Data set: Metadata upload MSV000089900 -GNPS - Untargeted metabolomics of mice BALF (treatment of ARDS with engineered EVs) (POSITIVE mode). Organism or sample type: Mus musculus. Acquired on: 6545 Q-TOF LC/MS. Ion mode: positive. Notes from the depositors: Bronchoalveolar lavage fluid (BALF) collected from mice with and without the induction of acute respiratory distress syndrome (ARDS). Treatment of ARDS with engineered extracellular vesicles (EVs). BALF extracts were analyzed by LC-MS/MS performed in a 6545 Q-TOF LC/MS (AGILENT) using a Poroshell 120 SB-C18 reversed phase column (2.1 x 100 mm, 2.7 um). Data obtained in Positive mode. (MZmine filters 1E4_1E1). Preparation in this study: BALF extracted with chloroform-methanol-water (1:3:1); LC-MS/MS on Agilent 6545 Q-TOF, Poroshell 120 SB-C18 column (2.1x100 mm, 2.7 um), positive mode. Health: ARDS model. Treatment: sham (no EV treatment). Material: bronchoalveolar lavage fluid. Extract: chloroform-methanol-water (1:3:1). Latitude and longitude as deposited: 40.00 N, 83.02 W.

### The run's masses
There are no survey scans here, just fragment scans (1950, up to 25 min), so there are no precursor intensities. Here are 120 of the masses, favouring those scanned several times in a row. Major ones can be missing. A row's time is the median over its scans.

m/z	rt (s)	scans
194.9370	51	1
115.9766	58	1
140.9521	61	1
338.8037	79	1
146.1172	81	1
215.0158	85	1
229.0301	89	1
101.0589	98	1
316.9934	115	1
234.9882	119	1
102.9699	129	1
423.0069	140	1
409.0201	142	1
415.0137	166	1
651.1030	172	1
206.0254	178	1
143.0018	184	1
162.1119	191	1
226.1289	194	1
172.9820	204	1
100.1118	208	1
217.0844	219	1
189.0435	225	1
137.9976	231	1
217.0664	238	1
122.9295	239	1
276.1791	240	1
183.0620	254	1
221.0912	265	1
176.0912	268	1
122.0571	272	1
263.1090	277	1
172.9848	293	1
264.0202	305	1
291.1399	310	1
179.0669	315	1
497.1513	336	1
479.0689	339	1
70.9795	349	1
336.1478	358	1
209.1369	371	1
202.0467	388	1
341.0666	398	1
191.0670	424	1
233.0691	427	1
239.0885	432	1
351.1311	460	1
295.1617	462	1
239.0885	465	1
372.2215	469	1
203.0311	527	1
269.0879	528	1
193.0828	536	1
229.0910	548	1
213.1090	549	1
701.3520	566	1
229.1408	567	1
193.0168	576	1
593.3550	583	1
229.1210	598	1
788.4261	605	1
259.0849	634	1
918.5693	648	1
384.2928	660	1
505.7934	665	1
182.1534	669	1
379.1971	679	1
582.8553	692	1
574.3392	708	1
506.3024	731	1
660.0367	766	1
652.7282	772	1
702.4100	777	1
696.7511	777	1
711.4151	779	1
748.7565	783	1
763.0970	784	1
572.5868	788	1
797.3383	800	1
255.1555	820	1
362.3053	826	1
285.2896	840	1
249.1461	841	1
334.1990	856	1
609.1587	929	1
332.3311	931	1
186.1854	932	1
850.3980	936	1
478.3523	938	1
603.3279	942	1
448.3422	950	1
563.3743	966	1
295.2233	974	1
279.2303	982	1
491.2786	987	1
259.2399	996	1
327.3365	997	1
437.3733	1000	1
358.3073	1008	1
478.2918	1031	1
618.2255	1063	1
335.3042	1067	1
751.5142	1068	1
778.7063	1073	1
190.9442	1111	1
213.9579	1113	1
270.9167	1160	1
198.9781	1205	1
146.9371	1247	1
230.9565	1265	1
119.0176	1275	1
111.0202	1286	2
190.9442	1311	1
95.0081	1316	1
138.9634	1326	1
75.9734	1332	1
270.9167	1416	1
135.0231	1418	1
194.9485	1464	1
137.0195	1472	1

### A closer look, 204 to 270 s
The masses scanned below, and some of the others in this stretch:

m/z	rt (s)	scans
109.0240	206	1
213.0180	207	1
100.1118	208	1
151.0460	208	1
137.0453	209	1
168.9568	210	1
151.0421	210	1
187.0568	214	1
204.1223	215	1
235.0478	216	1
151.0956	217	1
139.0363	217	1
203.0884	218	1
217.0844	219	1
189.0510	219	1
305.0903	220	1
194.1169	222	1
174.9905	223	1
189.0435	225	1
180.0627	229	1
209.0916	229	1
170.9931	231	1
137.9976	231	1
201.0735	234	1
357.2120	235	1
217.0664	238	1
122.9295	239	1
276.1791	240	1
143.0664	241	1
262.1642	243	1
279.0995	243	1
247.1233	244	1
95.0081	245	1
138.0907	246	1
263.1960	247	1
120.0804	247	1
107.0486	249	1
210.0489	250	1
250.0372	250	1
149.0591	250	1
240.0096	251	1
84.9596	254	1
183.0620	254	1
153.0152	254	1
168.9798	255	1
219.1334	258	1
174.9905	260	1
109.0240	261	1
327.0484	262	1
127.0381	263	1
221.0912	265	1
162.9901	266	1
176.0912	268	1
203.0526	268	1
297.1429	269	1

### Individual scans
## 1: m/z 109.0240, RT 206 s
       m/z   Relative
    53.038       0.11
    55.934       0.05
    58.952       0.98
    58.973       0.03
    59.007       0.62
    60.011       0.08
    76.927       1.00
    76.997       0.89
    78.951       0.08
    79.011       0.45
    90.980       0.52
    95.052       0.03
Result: Precursor loses CH4O to 76.997.

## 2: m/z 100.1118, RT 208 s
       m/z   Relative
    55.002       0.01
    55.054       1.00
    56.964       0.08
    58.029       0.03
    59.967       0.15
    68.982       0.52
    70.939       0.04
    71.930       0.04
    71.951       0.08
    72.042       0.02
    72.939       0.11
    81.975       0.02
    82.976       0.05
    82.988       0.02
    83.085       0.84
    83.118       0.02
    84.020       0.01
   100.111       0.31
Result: Ion formula C6H14N+; adduct and structure open. Confidence 1.00. Likely class: Organonitrogen compounds.
Annotated peaks: 55.054: C4H7+ (C2H7N lost) | 83.085: C6H11+ (NH3 lost) | 100.111: C6H14N+ precursor

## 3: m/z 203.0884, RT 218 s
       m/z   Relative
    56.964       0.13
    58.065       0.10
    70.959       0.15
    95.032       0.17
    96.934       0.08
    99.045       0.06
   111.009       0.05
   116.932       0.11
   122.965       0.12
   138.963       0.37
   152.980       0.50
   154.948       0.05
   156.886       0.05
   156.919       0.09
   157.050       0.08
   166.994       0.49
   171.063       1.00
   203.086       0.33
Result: Unknown.

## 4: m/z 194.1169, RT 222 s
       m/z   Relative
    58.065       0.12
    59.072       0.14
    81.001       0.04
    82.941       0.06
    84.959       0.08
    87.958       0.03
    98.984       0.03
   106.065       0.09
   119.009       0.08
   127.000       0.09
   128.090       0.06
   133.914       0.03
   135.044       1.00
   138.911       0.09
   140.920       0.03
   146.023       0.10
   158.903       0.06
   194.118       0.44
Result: Ion C11H16NO2+, likely [M+H]+ of C11H15NO2; structure open. Confidence 0.98.
Annotated peaks: 58.065: C3H8N+ | 106.065: C7H8N+ (C4H8O2 lost) | 135.044: C8H7O2+ (C3H9N lost) | 194.118: C11H16NO2+ precursor

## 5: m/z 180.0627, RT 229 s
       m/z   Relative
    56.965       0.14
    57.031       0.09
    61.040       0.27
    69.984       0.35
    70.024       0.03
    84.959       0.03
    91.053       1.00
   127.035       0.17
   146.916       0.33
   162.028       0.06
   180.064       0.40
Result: Ion formula probably C7H11NNaO3+. Another ion of the same compound would help confirm this.

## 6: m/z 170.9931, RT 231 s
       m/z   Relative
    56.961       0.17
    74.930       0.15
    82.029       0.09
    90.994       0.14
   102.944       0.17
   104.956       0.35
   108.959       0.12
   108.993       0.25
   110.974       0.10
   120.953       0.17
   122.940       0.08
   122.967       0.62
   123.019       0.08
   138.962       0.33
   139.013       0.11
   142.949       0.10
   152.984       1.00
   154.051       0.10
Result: Likely inorganic or metal-containing ion. A better scan would help confirm this. Confidence 0.78.

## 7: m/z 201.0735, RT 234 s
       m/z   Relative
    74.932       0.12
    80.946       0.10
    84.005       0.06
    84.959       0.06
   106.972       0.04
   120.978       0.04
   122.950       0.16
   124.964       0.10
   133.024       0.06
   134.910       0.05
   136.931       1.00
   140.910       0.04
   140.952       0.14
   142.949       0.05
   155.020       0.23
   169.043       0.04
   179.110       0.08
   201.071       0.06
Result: Likely inorganic or metal-containing ion. A better scan would help confirm this. Confidence 0.77.

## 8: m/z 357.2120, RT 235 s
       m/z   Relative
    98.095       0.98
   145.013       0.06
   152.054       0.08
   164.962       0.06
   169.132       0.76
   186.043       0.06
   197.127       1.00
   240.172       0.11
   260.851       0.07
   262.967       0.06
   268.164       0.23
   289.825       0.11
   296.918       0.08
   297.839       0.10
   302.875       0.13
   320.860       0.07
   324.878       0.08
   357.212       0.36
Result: Ion formula probably C16H29N4O5+. Confidence 0.58.
Candidates for C16H28N4O5 [M+H]+, with the chance of each: 11% CC(NC(=O)C(C)NC(=O)C(NC(=O)C1CCCN1)C(C)C)C(=O)O (in silico) | 89% none of these
Annotated peaks: 98.095: C6H12N+ | 152.054: C4H10NO5+ | 169.132: C9H17N2O+ | 197.127: C10H17N2O2+ | 268.164: C13H22N3O3+ (C3H7NO2 lost) | 357.212: C16H29N4O5+ precursor

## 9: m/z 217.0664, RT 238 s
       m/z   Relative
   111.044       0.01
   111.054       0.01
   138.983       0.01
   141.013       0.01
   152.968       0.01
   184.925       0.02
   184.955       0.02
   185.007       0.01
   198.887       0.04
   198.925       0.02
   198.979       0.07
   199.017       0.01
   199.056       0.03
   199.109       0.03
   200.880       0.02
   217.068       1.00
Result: Precursor loses H2O to 199.056.

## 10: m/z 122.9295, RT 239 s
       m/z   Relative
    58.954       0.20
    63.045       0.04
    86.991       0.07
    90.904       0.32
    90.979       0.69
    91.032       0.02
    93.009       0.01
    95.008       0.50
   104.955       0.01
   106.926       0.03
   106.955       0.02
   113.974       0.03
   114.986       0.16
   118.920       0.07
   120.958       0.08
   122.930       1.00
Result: Likely inorganic or metal-containing ion. Confidence 0.80.

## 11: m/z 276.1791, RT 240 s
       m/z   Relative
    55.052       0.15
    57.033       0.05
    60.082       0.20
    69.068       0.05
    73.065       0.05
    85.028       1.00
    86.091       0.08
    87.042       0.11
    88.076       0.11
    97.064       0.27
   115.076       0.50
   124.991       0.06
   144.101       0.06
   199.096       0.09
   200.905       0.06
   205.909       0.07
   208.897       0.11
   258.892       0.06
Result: Lipid: CAR 6:0;O (C13H25NO5, [M+H]+). Only the carbons, unsaturation and extra oxygens of the chain are known.
Annotated peaks: 57.033: C3H5O+ | 73.065: C4H9O+ | 85.028: C4H5O2+ | 88.076: C4H10NO+ | 97.064: C6H9O+ | 115.076: C6H11O2+ | 144.101: C7H14NO2+ | 199.096: C10H15O4+

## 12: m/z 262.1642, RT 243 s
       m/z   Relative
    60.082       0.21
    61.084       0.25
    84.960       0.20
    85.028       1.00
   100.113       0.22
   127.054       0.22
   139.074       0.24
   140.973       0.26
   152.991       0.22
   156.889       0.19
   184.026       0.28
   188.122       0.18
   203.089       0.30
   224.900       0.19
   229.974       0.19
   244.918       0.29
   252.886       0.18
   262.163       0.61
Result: [M+H]+ of CAR 5:0;O, C12H23NO5 (rule-based lipid annotation).
Annotated peaks: 60.082: C3H10N+ | 85.028: C4H5O2+ | 127.054: C10H7+ | 139.074: C8H11O2+ | 262.163: C12H24NO5+ precursor

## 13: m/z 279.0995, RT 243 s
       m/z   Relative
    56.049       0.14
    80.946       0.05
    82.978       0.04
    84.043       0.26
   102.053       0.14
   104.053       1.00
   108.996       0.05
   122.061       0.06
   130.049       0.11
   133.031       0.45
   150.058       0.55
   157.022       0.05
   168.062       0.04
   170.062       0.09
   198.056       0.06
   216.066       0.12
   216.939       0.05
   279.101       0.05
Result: Tentative: gamma-Glutamylmethionine (C10H18N2O5S, [M+H]+), CSCCC(N=C(O)CCC(N)C(=O)O)C(=O)O, or a close isomer.
Annotated peaks: 56.049: C3H6N+ | 104.053: C4H10NS+ | 122.061: C7H8NO+ | 130.049: C5H8NO3+ | 133.031: C5H9O2S+ | 150.058: C5H12NO2S+ | 170.062: C8H12NOS+ | 279.101: C10H19N2O5S+ precursor

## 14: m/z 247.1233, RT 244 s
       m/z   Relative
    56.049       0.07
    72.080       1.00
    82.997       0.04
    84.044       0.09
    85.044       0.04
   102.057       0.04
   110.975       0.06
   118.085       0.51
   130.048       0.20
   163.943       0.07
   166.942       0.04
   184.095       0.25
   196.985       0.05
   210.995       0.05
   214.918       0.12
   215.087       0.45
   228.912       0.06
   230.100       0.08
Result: Unassigned.

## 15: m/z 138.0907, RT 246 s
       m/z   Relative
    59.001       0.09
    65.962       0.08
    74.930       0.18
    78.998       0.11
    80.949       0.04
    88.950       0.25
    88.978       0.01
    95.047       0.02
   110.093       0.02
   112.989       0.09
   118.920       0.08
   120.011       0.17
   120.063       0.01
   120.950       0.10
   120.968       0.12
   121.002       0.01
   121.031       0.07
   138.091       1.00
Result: Ion formula probably C8H12NO+. Another ion of the same compound would help confirm this.

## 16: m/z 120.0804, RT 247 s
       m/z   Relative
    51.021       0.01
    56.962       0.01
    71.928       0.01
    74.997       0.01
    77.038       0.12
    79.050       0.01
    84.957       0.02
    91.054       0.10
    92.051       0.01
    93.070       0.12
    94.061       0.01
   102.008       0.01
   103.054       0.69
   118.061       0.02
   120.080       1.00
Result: Ion formula C8H10N+; adduct and structure open. Confidence 1.00.
Annotated peaks: 77.038: C6H5+ (C2H5N lost) | 91.054: C7H7+ (CH3N lost) | 93.070: C7H9+ (HCN lost) | 103.054: C8H7+ (NH3 lost) | 120.080: C8H10N+ precursor

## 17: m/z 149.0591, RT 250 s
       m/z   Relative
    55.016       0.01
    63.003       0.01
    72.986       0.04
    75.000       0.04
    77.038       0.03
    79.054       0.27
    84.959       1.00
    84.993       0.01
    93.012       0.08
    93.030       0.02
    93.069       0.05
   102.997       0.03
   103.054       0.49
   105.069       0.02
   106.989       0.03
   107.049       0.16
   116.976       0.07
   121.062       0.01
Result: Ion C9H9O2+, likely [M+H]+ of C9H8O2; structure open. Some main peaks are unassigned, so the spectrum may be mixed.

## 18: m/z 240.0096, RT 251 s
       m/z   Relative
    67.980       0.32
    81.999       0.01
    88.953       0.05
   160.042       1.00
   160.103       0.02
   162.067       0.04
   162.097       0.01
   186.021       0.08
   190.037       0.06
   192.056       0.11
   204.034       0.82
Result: Likely metal adduct ion. Confidence 0.70.

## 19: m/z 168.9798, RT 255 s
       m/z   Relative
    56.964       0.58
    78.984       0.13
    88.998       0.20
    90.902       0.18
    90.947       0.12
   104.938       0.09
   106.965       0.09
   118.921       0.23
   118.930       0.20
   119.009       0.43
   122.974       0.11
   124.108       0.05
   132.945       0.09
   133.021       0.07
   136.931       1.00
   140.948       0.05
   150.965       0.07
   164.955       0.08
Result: Ion formula probably C3H5O6S+. Some main peaks are unassigned, so the spectrum may be mixed.

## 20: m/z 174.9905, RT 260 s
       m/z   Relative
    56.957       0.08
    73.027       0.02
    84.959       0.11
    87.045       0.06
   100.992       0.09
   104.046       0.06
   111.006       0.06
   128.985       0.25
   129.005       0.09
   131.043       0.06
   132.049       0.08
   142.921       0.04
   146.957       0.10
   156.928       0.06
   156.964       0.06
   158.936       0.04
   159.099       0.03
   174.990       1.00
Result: Ion formula probably C5H4ClN2O3+.

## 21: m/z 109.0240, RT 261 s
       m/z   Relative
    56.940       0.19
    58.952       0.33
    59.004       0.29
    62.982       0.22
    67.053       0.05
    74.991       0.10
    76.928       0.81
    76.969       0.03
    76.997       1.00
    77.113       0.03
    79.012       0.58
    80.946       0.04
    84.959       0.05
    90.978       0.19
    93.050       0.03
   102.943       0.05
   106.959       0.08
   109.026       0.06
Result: Precursor loses CH4O to 76.997, C2H6O to 62.982.

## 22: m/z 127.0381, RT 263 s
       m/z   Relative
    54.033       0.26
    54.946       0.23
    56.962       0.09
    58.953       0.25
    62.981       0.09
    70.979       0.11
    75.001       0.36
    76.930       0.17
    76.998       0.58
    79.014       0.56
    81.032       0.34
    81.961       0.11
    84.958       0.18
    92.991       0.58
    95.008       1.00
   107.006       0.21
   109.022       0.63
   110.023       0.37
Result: Ion formula probably C6H7O3+. This spectrum alone may not be enough to confirm it. Some main peaks are unassigned, so the spectrum may be mixed.

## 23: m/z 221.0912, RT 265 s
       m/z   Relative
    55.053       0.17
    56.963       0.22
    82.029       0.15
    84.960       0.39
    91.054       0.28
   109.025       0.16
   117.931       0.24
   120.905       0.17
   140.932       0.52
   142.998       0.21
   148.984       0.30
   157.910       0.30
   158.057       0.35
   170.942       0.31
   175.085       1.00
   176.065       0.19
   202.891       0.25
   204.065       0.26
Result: Ion C11H13N2O3+, likely [M+H]+ of C11H12N2O3; structure open. Some main peaks are unassigned, so the spectrum may be mixed.

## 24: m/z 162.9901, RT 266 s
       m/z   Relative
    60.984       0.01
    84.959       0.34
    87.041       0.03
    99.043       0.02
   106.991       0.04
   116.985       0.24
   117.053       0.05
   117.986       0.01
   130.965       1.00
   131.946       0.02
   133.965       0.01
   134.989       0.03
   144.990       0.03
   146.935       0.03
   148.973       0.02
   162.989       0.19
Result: Likely inorganic or metal-containing ion. Confidence 0.80.

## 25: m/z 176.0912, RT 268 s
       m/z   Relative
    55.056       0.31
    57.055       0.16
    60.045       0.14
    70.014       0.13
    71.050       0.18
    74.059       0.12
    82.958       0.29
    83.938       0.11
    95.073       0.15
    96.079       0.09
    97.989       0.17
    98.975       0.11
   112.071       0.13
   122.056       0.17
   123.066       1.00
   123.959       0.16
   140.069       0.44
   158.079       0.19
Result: Ion C7H14NO4+, likely [M+H]+ of C7H13NO4; structure open. Confidence 0.90.
Candidates for C7H13NO4 [M+H]+, with the chance of each: 34% Calistegin B2, OC1C2CCC(O)(N2)C(O)C1O | 7% Calystegine B1, OC1CC2(O)NC1CC(O)C2O | 59% none of these
Annotated peaks: 60.045: C2H6NO+ | 71.050: C4H7O+ | 74.059: C3H8NO+ | 123.066: C7H9NO+• | 140.069: C7H10NO2+ (2 H2O lost)

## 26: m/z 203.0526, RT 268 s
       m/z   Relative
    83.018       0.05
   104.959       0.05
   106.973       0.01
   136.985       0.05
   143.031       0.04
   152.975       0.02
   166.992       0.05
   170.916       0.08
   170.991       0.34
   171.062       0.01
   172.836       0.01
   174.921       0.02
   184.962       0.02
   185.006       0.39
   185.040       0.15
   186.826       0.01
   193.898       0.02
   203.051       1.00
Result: Ion formula C6H12NaO6+; adduct and structure open. A better scan would help confirm this.

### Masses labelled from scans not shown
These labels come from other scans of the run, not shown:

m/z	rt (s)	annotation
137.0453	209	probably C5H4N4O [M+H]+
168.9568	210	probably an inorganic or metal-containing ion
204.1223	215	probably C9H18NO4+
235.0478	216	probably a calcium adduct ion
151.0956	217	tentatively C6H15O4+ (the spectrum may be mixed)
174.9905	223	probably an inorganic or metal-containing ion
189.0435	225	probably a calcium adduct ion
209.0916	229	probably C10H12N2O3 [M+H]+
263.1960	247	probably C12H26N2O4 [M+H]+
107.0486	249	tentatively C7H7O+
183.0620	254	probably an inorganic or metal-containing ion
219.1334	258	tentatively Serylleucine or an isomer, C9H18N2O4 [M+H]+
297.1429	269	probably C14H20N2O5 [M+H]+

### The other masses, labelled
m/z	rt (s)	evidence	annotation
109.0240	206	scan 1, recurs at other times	unlabelled (perhaps background, or a peak's tail)
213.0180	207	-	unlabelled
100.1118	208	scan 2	C6H14N+
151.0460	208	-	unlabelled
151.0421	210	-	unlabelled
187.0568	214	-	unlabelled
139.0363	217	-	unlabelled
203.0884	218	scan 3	unlabelled
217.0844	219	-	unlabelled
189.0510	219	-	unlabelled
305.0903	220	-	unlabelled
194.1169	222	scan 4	probably C11H15NO2 [M+H]+
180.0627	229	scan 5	tentatively C7H11NNaO3+
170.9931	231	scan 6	probably an inorganic or metal-containing ion
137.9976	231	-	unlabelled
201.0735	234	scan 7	probably an inorganic or metal-containing ion
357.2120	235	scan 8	tentatively C16H29N4O5+
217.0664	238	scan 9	unlabelled
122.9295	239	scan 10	probably an inorganic or metal-containing ion
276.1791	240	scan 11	CAR 6:0;O, C13H25NO5 [M+H]+
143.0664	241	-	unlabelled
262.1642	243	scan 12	CAR 5:0;O, C12H23NO5 [M+H]+
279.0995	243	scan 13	tentatively gamma-Glutamylmethionine or an isomer, C10H18N2O5S [M+H]+
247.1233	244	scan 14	unlabelled
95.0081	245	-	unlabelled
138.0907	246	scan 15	tentatively C8H12NO+
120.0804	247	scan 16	C8H10N+
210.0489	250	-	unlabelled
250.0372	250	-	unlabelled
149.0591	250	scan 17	probably C9H8O2 [M+H]+ (the spectrum may be mixed)
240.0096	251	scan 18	probably a metal adduct ion
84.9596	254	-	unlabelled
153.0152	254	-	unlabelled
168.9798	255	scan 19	tentatively C3H5O6S+ (the spectrum may be mixed)
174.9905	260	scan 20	tentatively C5H4ClN2O3+
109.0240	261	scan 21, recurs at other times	unlabelled (perhaps background, or a peak's tail)
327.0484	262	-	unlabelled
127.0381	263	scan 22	tentatively C6H7O3+ (the spectrum may be mixed)
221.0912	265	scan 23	probably C11H12N2O3 [M+H]+ (the spectrum may be mixed)
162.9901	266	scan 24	probably an inorganic or metal-containing ion
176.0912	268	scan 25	probably C7H13NO4 [M+H]+
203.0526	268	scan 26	probably C6H12NaO6+